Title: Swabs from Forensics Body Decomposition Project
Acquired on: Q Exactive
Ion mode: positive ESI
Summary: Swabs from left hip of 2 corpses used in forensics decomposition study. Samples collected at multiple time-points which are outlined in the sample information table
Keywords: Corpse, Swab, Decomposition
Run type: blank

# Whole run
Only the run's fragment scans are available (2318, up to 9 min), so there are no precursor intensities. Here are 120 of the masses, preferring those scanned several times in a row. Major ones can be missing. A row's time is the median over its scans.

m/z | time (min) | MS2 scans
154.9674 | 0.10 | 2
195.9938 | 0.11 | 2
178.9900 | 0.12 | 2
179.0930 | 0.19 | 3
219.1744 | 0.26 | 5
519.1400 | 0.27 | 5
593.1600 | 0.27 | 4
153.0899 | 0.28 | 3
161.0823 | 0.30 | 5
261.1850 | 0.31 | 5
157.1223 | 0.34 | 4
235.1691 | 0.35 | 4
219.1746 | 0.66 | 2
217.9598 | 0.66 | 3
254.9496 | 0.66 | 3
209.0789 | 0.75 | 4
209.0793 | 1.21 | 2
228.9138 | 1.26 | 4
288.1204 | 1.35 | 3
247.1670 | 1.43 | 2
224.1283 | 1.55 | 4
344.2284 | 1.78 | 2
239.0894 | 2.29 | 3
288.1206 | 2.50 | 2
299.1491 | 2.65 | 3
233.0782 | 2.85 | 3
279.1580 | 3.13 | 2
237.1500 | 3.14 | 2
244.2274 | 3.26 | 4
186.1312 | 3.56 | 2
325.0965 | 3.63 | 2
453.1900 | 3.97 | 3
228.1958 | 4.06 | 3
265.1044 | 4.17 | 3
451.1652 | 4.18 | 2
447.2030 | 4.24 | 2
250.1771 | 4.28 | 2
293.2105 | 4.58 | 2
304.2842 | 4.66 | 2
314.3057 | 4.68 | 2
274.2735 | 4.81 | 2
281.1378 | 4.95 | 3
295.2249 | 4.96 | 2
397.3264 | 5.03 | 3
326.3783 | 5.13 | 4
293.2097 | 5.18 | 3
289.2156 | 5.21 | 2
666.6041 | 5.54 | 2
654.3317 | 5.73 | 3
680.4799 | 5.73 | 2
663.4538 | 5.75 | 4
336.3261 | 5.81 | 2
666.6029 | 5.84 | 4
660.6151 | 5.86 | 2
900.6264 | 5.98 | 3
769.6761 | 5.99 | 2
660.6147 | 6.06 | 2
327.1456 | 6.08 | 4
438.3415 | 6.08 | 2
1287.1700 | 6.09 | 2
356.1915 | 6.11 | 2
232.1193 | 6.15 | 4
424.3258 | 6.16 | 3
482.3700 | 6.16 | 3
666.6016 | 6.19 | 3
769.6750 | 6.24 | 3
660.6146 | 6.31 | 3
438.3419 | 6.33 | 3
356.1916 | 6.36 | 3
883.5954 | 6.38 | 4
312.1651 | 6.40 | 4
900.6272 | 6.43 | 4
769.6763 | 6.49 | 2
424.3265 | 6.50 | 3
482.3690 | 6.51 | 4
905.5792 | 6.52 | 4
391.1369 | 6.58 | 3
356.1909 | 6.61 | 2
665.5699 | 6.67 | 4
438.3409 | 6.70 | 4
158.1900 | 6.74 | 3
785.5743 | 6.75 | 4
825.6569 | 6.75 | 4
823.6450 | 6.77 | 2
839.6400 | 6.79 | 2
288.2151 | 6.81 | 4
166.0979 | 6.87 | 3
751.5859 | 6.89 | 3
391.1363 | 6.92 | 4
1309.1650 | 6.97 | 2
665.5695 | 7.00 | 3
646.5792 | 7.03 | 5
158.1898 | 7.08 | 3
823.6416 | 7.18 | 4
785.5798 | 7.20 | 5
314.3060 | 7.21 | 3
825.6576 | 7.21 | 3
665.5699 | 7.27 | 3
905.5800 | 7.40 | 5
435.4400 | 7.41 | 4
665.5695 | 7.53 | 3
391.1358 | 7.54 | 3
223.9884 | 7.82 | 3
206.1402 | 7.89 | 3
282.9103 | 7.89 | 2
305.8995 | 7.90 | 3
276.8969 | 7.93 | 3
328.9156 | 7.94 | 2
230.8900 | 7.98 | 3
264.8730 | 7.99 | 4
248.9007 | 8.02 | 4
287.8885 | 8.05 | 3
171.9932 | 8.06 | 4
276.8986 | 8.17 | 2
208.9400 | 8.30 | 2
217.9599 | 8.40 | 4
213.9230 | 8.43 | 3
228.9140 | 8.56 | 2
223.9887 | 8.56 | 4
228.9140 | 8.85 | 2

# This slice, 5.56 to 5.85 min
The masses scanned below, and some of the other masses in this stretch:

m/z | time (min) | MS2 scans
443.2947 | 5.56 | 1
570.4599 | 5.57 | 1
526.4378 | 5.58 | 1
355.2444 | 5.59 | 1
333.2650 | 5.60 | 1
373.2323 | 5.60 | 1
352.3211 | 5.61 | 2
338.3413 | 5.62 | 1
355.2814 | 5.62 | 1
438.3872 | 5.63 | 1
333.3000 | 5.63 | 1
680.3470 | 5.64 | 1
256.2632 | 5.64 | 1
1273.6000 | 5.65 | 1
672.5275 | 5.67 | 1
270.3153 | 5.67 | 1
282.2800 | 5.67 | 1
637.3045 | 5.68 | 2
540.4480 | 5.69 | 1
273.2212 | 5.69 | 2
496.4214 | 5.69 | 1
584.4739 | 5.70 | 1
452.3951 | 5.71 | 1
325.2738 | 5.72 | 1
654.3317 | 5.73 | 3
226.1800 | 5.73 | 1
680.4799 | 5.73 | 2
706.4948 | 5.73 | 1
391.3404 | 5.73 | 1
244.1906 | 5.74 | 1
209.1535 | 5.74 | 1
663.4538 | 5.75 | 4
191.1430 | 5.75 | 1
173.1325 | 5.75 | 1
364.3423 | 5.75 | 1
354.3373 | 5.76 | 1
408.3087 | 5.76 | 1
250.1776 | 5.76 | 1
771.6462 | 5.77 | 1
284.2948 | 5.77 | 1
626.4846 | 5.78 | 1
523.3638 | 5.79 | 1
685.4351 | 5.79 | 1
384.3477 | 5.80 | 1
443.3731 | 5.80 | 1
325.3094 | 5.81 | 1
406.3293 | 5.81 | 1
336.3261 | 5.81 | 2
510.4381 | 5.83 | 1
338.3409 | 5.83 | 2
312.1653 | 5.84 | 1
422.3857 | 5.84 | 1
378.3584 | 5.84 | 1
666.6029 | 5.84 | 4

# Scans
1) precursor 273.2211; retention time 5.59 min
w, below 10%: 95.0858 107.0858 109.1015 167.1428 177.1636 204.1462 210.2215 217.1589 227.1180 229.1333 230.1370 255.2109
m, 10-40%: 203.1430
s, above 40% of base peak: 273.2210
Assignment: C19H29O+; most likely C19H28O as [M+H]+. No structure assigned. Confidence 0.89.
Fragment ions:
95.0858 C7H11+
107.0858 C8H11+
109.1015 C8H13+
167.1428 C11H19O+
177.1636 C13H21+
203.1430 C14H19O+
217.1589 C15H21O+
255.2109 C19H27+
273.2210 precursor

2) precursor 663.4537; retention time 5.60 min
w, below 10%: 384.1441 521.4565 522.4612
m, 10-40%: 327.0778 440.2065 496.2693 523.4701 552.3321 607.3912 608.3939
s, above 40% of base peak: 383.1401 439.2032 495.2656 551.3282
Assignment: Tris(2,4-di-tert-butylphenyl)phosphate, C42H63O4P, [M+H]+, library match (level 2). SMILES CC(C)(C)c1ccc(OP(=O)(Oc2ccc(C(C)(C)C)cc2C(C)(C)C)Oc2ccc(C(C)(C)C)cc2C(C)(C)C)c(C(C)(C)C)c1.
Fragment ions:
327.0778 C18H16O4P+
383.1401 C22H24O4P+
439.2032 C26H32O4P+
495.2656 C30H40O4P+
551.3282 C34H48O4P+
607.3912 C38H56O4P+

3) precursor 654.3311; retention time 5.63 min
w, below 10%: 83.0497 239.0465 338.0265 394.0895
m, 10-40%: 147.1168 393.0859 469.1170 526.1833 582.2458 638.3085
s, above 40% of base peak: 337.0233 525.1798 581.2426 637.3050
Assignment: [M+NH4]+ of C33H50O8P2; best candidate, uncertain: CC(C)(C)c1ccc(OP2(=O)OCC3(CO2)COP(=O)(Oc2ccc(C(C)(C)C)cc2C(C)(C)C)OC3)c(C(C)(C)C)c1. This scan alone may not settle the call. Confidence 0.58.
Fragment ions:
83.0497 C5H7O+
147.1168 C11H15+
337.0233 C11H15O8P2+
393.0859 C15H23O8P2+
469.1170 C21H27O8P2+
525.1798 C25H35O8P2+
581.2426 C29H43O8P2+
637.3050 C33H51O8P2+
Structure candidates for C33H50O8P2 [M+NH4]+, most likely first:
CC(C)(C)c1ccc(OP2(=O)OCC3(CO2)COP(=O)(Oc2ccc(C(C)(C)C)cc2C(C)(C)C)OC3)c(C(C)(C)C)c1 58%
something else 42%

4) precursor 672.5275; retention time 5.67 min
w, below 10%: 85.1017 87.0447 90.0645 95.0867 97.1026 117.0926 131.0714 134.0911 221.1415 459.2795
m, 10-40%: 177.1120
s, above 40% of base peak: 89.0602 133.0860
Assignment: C34H74NO11+; most likely C34H70O11 as [M+NH4]+. No structure assigned. Confidence 0.91.
Fragment ions:
85.1017 C6H13+
87.0447 C4H7O2+
89.0602 C4H9O2+
133.0860 C6H13O3+
177.1120 C8H17O4+
459.2795 C20H43O11+
Structure candidates for C34H70O11 [M+NH4]+, most likely first:
CCCCCCCCCCCCCCOCCOCCOCCOCCOCCOCCOCCOCCOCCOCCO 28%
CCCCCCCCCCCCC(C)OCCOCCOCCOCCOCCOCCOCCOCCOCCOCCO (in silico) 5%
something else 67%

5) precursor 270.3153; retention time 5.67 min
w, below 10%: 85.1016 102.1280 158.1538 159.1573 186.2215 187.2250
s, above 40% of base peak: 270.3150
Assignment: The ion is C18H40N+. This scan alone may not settle the call. Confidence 0.98.
Fragment ions:
85.1016 C6H13+
102.1280 C6H16N+
186.2215 C12H28N+
270.3150 precursor

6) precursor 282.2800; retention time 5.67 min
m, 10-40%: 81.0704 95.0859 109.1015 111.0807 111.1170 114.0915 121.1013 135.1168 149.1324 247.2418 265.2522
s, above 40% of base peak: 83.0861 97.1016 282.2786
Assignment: FA 18:1 amide, C18H35NO, [M+H]+ (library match).
Fragment ions:
81.0704 C6H9+
83.0861 C6H11+
95.0859 C7H11+
97.1016 C7H13+
109.1015 C8H13+
111.1170 C8H15+
114.0915 C6H12NO+
121.1013 C9H13+
135.1168 C10H15+
149.1324 C11H17+
247.2418 C18H31+
265.2522 C18H33O+
282.2786 precursor

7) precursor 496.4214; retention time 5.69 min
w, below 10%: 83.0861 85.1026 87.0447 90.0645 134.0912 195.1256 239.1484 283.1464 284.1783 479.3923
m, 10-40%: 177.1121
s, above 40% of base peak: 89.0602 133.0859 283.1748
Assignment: C26H58NO7+; most likely C26H54O7 as [M+NH4]+. No structure assigned. Confidence 0.90. Class: Organooxygen compounds.
Fragment ions:
283.1748 C12H27O7+

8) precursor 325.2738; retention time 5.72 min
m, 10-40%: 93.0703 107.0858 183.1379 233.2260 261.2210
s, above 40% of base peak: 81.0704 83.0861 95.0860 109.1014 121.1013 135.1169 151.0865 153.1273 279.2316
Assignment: C20H37O3+; most likely C20H36O3 as [M+H]+. No structure assigned. Confidence 0.83.
Fragment ions:
81.0704 C6H9+
83.0861 C6H11+
93.0703 C7H9+
95.0860 C7H11+
107.0858 C8H11+
109.1014 C8H13+
121.1013 C9H13+
135.1169 C10H15+
153.1273 C10H17O+
183.1379 C11H19O2+
233.2260 C17H29+
261.2210 C18H29O+
279.2316 C18H31O2+

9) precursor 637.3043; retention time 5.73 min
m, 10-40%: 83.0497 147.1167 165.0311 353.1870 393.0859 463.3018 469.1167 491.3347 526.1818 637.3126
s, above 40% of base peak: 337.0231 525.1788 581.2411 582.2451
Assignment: Appears at about the same time as scan 3, and together they fit one molecule, C33H50O8P2, as [M+NH4]+ there and [M+H]+ here. That would make the ion C33H51O8P2+.
Fragment ions:
83.0497 C5H7O+
147.1167 C11H15+
165.0311 C5H10O4P+
353.1870 C19H30O4P+
393.0859 C15H23O8P2+
469.1167 C21H27O8P2+
525.1788 C25H35O8P2+
581.2411 C29H43O8P2+
637.3126 precursor

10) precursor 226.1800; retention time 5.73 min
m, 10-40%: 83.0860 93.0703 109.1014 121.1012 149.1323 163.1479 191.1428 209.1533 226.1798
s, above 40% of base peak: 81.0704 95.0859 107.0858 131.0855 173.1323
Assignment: Level 3: related to the [M+H-H2O]+ ion of Brassylic acid, O=C(O)CCCCCCCCCCCC(=O)O, with +HN -O (-0.9840 Da). That gives C13H24NO2+. Suggests O replaced by NH (such as acid to amide). The scaffold is a hypothesis.
Fragment ions:
81.0704 C6H9+
83.0860 C6H11+
93.0703 C7H9+
95.0859 C7H11+
107.0858 C8H11+
109.1014 C8H13+
121.1012 C9H13+
131.0855 C10H11+
149.1323 C11H17+
163.1479 C12H19+
173.1323 C13H17+
191.1428 C13H19O+
209.1533 C13H21O2+
226.1798 precursor

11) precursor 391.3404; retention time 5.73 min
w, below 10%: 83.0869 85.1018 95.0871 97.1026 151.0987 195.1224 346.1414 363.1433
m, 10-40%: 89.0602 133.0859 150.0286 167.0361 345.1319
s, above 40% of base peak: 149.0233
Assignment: Best ion formula, uncertain: C22H47O5+. This scan alone may not settle the call.

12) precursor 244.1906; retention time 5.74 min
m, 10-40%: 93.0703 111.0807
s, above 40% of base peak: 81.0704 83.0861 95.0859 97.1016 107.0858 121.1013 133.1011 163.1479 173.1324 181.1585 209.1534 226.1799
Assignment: The ion is C13H26NO3+. Confidence 1.00.
Fragment ions:
81.0704 C6H9+
83.0861 C6H11+
93.0703 C7H9+
95.0859 C7H11+
97.1016 C7H13+
107.0858 C8H11+
111.0807 C7H11O+
121.1013 C9H13+
133.1011 C10H13+
163.1479 C12H19+
173.1324 C13H17+
181.1585 C12H21O+
209.1534 C13H21O2+
226.1799 C13H24NO2+

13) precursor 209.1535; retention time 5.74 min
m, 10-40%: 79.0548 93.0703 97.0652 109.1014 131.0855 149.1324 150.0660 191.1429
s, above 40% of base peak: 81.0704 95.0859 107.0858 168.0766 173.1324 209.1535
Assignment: The ion is C13H21O2+. Confidence 1.00.
Fragment ions:
79.0548 C6H7+
81.0704 C6H9+
93.0703 C7H9+
95.0859 C7H11+
97.0652 C6H9O+
107.0858 C8H11+
109.1014 C8H13+
131.0855 C10H11+
149.1324 C11H17+
173.1324 C13H17+
191.1429 C13H19O+
209.1535 precursor

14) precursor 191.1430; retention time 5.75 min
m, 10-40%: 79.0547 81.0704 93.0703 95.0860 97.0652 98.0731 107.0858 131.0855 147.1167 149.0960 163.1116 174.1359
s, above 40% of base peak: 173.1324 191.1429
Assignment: The ion is C13H19O+. Confidence 1.00.
Fragment ions:
79.0547 C6H7+
81.0704 C6H9+
93.0703 C7H9+
95.0860 C7H11+
97.0652 C6H9O+
107.0858 C8H11+
131.0855 C10H11+
147.1167 C11H15+
149.0960 C10H13O+
163.1116 C11H15O+
173.1324 C13H17+
191.1429 precursor

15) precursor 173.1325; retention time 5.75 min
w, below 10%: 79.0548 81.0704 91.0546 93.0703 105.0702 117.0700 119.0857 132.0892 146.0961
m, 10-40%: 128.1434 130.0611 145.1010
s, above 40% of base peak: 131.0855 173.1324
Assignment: The ion is C13H17+. Confidence 0.99.
Fragment ions:
79.0548 C6H7+
81.0704 C6H9+
91.0546 C7H7+
93.0703 C7H9+
105.0702 C8H9+
117.0700 C9H9+
119.0857 C9H11+
131.0855 C10H11+
145.1010 C11H13+
173.1324 precursor

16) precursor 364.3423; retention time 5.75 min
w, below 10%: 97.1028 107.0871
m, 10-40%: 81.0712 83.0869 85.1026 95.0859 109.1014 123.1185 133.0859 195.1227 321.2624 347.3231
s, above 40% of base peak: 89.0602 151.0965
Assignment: Best ion formula, uncertain: C20H46NO4+. The call may need more than this one scan. Confidence 0.63.
Fragment ions:
95.0859 C7H11+
109.1014 C8H13+
151.0965 C6H15O4+
Structure candidates for C20H42O4 [M+NH4]+, most likely first:
2-[2-(2-tetradecoxyethoxy)ethoxy]ethanol, CCCCCCCCCCCCCCOCCOCCOCCO 24%
something else 76%

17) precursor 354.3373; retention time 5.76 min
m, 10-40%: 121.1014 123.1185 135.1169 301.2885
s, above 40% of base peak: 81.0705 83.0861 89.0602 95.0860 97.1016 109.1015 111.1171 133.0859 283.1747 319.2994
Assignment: The ion is C22H44NO2+. Confidence 0.96.
Fragment ions:
81.0705 C6H9+
83.0861 C6H11+
95.0860 C7H11+
97.1016 C7H13+
109.1015 C8H13+
111.1171 C8H15+
121.1014 C9H13+
135.1169 C10H15+
301.2885 C22H37+
319.2994 C22H39O+

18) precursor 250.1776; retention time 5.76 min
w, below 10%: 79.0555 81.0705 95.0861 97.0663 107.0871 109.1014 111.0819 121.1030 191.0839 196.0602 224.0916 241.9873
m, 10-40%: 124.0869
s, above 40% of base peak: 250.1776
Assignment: By mass alone: 109.1014 C8H13+, 95.0861 C7H11+, 81.0705 C6H9+. No confident formula. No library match.

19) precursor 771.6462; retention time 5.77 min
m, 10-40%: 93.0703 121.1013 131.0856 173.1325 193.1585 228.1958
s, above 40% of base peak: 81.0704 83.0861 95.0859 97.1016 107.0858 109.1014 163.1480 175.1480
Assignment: By mass alone: 173.1325 C13H17+, 163.1480 C12H19+, 131.0856 C10H11+, 121.1013 C9H13+, 109.1014 C8H13+, 107.0858 C8H11+, 97.1016 C7H13+, 95.0859 C7H11+, 93.0703 C7H9+, 83.0861 C6H11+, 81.0704 C6H9+. No confident formula. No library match.

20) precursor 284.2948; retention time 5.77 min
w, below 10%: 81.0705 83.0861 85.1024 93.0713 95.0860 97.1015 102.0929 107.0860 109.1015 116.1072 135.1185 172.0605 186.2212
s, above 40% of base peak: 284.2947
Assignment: C18H38NO+; most likely C18H37NO as [M+H]+. No structure assigned. Confidence 0.90.
Fragment ions:
81.0705 C6H9+
83.0861 C6H11+
85.1024 C6H13+
95.0860 C7H11+
97.1015 C7H13+
107.0860 C8H11+
109.1015 C8H13+
116.1072 C6H14NO+
186.2212 C12H28N+
284.2947 precursor

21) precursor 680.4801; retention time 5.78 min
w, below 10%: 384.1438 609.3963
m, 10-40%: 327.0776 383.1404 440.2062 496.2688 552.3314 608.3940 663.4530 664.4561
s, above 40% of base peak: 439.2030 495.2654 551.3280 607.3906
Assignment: Comes out with scan 2, and the two masses fit one molecule, C42H63O4P, as [M+H]+ there and [M+NH4]+ here. [M+NH4]+ of C42H63O4P, probably Tris(2,4-di-tert-butylphenyl)phosphate, CC(C)(C)c1ccc(OP(=O)(Oc2ccc(C(C)(C)C)cc2C(C)(C)C)Oc2ccc(C(C)(C)C)cc2C(C)(C)C)c(C(C)(C)C)c1. Confidence 0.86.
Fragment ions:
327.0776 C18H16O4P+
383.1404 C22H24O4P+
439.2030 C26H32O4P+
495.2654 C30H40O4P+
551.3280 C34H48O4P+
607.3906 C38H56O4P+
663.4530 C42H64O4P+
Structure candidates for C42H63O4P [M+NH4]+, most likely first:
Tris(2,4-di-tert-butylphenyl)phosphate, CC(C)(C)c1ccc(OP(=O)(Oc2ccc(C(C)(C)C)cc2C(C)(C)C)Oc2ccc(C(C)(C)C)cc2C(C)(C)C)c(C(C)(C)C)c1 86%
something else 14%

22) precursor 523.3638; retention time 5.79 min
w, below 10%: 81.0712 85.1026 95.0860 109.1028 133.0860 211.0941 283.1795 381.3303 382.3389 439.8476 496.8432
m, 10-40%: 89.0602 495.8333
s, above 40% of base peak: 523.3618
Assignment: By mass alone: 95.0860 C7H11+, 89.0602 C4H9O2+. Often a marker: 89.0602 (polyethylene glycol unit); isomers are possible. No confident formula. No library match.

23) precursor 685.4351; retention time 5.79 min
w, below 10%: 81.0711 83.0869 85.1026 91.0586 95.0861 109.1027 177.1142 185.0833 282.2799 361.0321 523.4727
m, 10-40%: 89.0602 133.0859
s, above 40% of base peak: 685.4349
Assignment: Elutes with scan 2, and the two masses fit one molecule, C42H63O4P, as [M+H]+ there and [M+Na]+ here. So this ion is probably C42H63NaO4P+.

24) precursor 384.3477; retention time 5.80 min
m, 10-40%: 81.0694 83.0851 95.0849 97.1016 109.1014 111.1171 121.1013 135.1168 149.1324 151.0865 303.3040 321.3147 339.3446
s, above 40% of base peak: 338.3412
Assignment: C23H46NO3+; most likely C23H45NO3 as [M+H]+. No structure assigned. Confidence 0.96.
Fragment ions:
81.0694 C6H9+
83.0851 C6H11+
95.0849 C7H11+
97.1016 C7H13+
109.1014 C8H13+
111.1171 C8H15+
121.1013 C9H13+
135.1168 C10H15+
149.1324 C11H17+
303.3040 C22H39+
321.3147 C22H41O+
338.3412 C22H44NO+
Structure candidates for C23H45NO3 [M+H]+, most likely first:
23-amino-23-oxotricosanoic acid, NC(=O)CCCCCCCCCCCCCCCCCCCCCC(=O)O 9%
2-amino-8-oxotricosanoic acid, CCCCCCCCCCCCCCCC(=O)CCCCCC(N)C(=O)O 5%
something else 86%

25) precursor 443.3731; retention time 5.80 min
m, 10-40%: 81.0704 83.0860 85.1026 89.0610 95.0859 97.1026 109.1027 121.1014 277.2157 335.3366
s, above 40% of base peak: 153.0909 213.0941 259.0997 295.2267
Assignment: By mass alone: 121.1014 C9H13+, 95.0859 C7H11+, 83.0860 C6H11+, 81.0704 C6H9+. No confident formula. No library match.

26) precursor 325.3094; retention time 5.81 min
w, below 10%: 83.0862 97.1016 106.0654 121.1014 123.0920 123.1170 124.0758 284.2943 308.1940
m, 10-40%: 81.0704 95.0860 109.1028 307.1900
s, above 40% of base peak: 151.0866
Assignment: By mass alone: 123.1170 C9H15+, 123.0920 C7H11N2+, 121.1014 C9H13+, 106.0654 C7H8N+, 97.1016 C7H13+, 95.0860 C7H11+, 83.0862 C6H11+, 81.0704 C6H9+. No confident formula. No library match.

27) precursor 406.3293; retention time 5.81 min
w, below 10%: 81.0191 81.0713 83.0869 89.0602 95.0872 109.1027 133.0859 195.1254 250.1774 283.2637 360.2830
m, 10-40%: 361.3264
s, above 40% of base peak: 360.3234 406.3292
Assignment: Appears at about the same time as scan 24, and the two masses fit one molecule, C23H45NO3, as [M+H]+ there and [M+Na]+ here. The ion is then C23H45NNaO3+.
Fragment ions:
250.1774 C13H25NNaO2+
283.2637 C18H35O2+
360.3234 C22H43NNaO+
406.3292 precursor

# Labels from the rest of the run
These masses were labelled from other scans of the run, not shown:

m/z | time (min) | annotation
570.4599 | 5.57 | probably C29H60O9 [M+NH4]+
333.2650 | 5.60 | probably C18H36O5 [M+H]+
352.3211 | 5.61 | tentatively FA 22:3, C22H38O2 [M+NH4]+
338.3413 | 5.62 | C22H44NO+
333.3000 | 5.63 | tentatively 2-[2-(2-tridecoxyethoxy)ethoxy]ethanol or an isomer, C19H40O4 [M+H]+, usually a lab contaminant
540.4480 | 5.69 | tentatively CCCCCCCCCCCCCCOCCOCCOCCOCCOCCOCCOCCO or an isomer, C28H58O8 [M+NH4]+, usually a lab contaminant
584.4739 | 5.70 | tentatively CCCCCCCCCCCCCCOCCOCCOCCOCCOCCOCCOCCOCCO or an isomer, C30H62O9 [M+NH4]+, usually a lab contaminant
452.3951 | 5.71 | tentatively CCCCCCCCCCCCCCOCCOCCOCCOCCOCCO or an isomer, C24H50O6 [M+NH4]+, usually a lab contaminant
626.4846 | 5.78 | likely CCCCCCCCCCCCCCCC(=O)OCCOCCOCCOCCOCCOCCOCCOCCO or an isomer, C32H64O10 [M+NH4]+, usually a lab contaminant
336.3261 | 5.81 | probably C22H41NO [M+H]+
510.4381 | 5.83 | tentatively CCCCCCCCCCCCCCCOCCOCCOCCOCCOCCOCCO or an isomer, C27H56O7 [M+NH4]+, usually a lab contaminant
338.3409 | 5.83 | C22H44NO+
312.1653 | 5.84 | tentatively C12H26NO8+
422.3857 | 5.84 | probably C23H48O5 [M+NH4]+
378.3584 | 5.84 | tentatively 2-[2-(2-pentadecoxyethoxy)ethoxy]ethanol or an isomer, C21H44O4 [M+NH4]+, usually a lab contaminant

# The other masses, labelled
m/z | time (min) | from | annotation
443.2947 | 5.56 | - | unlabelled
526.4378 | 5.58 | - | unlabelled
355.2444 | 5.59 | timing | probably [M+Na]+ of the molecule that gives 333.2650 (C18H36O5)
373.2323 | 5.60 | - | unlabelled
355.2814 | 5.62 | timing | probably [M+Na]+ of the molecule that gives 333.3000 (tentatively 2-[2-(2-tridecoxyethoxy)ethoxy]ethanol or an isomer), usually a lab contaminant
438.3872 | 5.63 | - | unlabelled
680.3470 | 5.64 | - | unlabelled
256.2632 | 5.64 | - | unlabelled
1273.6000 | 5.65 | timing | probably [2M+H]+ of the molecule that gives 654.3317 (C33H50O8P2), usually a lab contaminant
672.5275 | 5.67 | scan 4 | probably C34H70O11 [M+NH4]+
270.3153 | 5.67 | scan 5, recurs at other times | probably C18H40N+ (perhaps background, or a peak's tail)
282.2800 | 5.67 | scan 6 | putatively FA 18:1 amide, C18H35NO [M+H]+, usually a lab contaminant
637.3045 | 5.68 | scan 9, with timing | probably [M+H]+ of the molecule that gives 654.3317 (C33H50O8P2), usually a lab contaminant
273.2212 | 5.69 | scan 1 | probably C19H28O [M+H]+
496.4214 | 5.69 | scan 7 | probably C26H54O7 [M+NH4]+
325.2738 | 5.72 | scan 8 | probably C20H36O3 [M+H]+
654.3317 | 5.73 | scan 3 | tentatively CC(C)(C)c1ccc(OP2(=O)OCC3(CO2)COP(=O)(Oc2ccc(C(C)(C)C)cc2C(C)(C)C)OC3)c(C(C)(C)C)c1, C33H50O8P2 [M+NH4]+, usually a lab contaminant
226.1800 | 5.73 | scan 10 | C13H24NO2+
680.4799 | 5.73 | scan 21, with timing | probably [M+NH4]+ of the molecule that gives 663.4538 (putatively Tris(2,4-di-tert-butylphenyl)phosphate), usually a lab contaminant
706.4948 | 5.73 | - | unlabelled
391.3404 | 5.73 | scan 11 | tentatively C22H47O5+
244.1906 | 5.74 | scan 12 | C13H26NO3+
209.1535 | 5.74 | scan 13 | C13H21O2+
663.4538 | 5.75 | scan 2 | putatively Tris(2,4-di-tert-butylphenyl)phosphate, C42H63O4P [M+H]+, usually a lab contaminant
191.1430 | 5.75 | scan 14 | C13H19O+
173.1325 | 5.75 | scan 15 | C13H17+
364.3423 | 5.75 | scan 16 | tentatively C20H46NO4+
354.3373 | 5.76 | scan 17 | C22H44NO2+
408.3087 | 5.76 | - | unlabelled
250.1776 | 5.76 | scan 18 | unlabelled
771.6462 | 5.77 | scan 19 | unlabelled
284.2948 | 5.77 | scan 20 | probably C18H37NO [M+H]+
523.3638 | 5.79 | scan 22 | unlabelled
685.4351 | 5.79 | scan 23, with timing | probably [M+Na]+ of the molecule that gives 663.4538 (putatively Tris(2,4-di-tert-butylphenyl)phosphate), usually a lab contaminant
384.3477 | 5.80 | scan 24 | probably C23H45NO3 [M+H]+
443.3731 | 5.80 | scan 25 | unlabelled
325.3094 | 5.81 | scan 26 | unlabelled
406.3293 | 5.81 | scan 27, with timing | probably [M+Na]+ of the molecule that gives 384.3477 (C23H45NO3)
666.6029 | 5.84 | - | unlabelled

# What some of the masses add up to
- At 5.60 min, 2 masses probably come from one molecule, C18H36O5: 333.2650 [M+H]+ and 355.2444 [M+Na]+.
- At 5.63 min, 2 masses probably come from one molecule, tentatively 2-[2-(2-tridecoxyethoxy)ethoxy]ethanol or an isomer (C19H40O4), usually a lab contaminant: 333.3000 [M+H]+ and 355.2814 [M+Na]+.
- At 5.73 min, 3 masses probably come from one molecule, tentatively CC(C)(C)c1ccc(OP2(=O)OCC3(CO2)COP(=O)(Oc2ccc(C(C)(C)C)cc2C(C)(C)C)OC3)c(C(C)(C)C)c1 (C33H50O8P2), usually a lab contaminant: 654.3317 [M+NH4]+, 637.3045 [M+H]+ and 1273.6000 [2M+H]+.
- At 5.75 min, 3 masses probably come from one molecule, putatively Tris(2,4-di-tert-butylphenyl)phosphate (C42H63O4P), usually a lab contaminant: 663.4538 [M+H]+, 685.4351 [M+Na]+ and 680.4799 [M+NH4]+.
- At 5.80 min, 2 masses probably come from one molecule, C23H45NO3: 384.3477 [M+H]+ and 406.3293 [M+Na]+.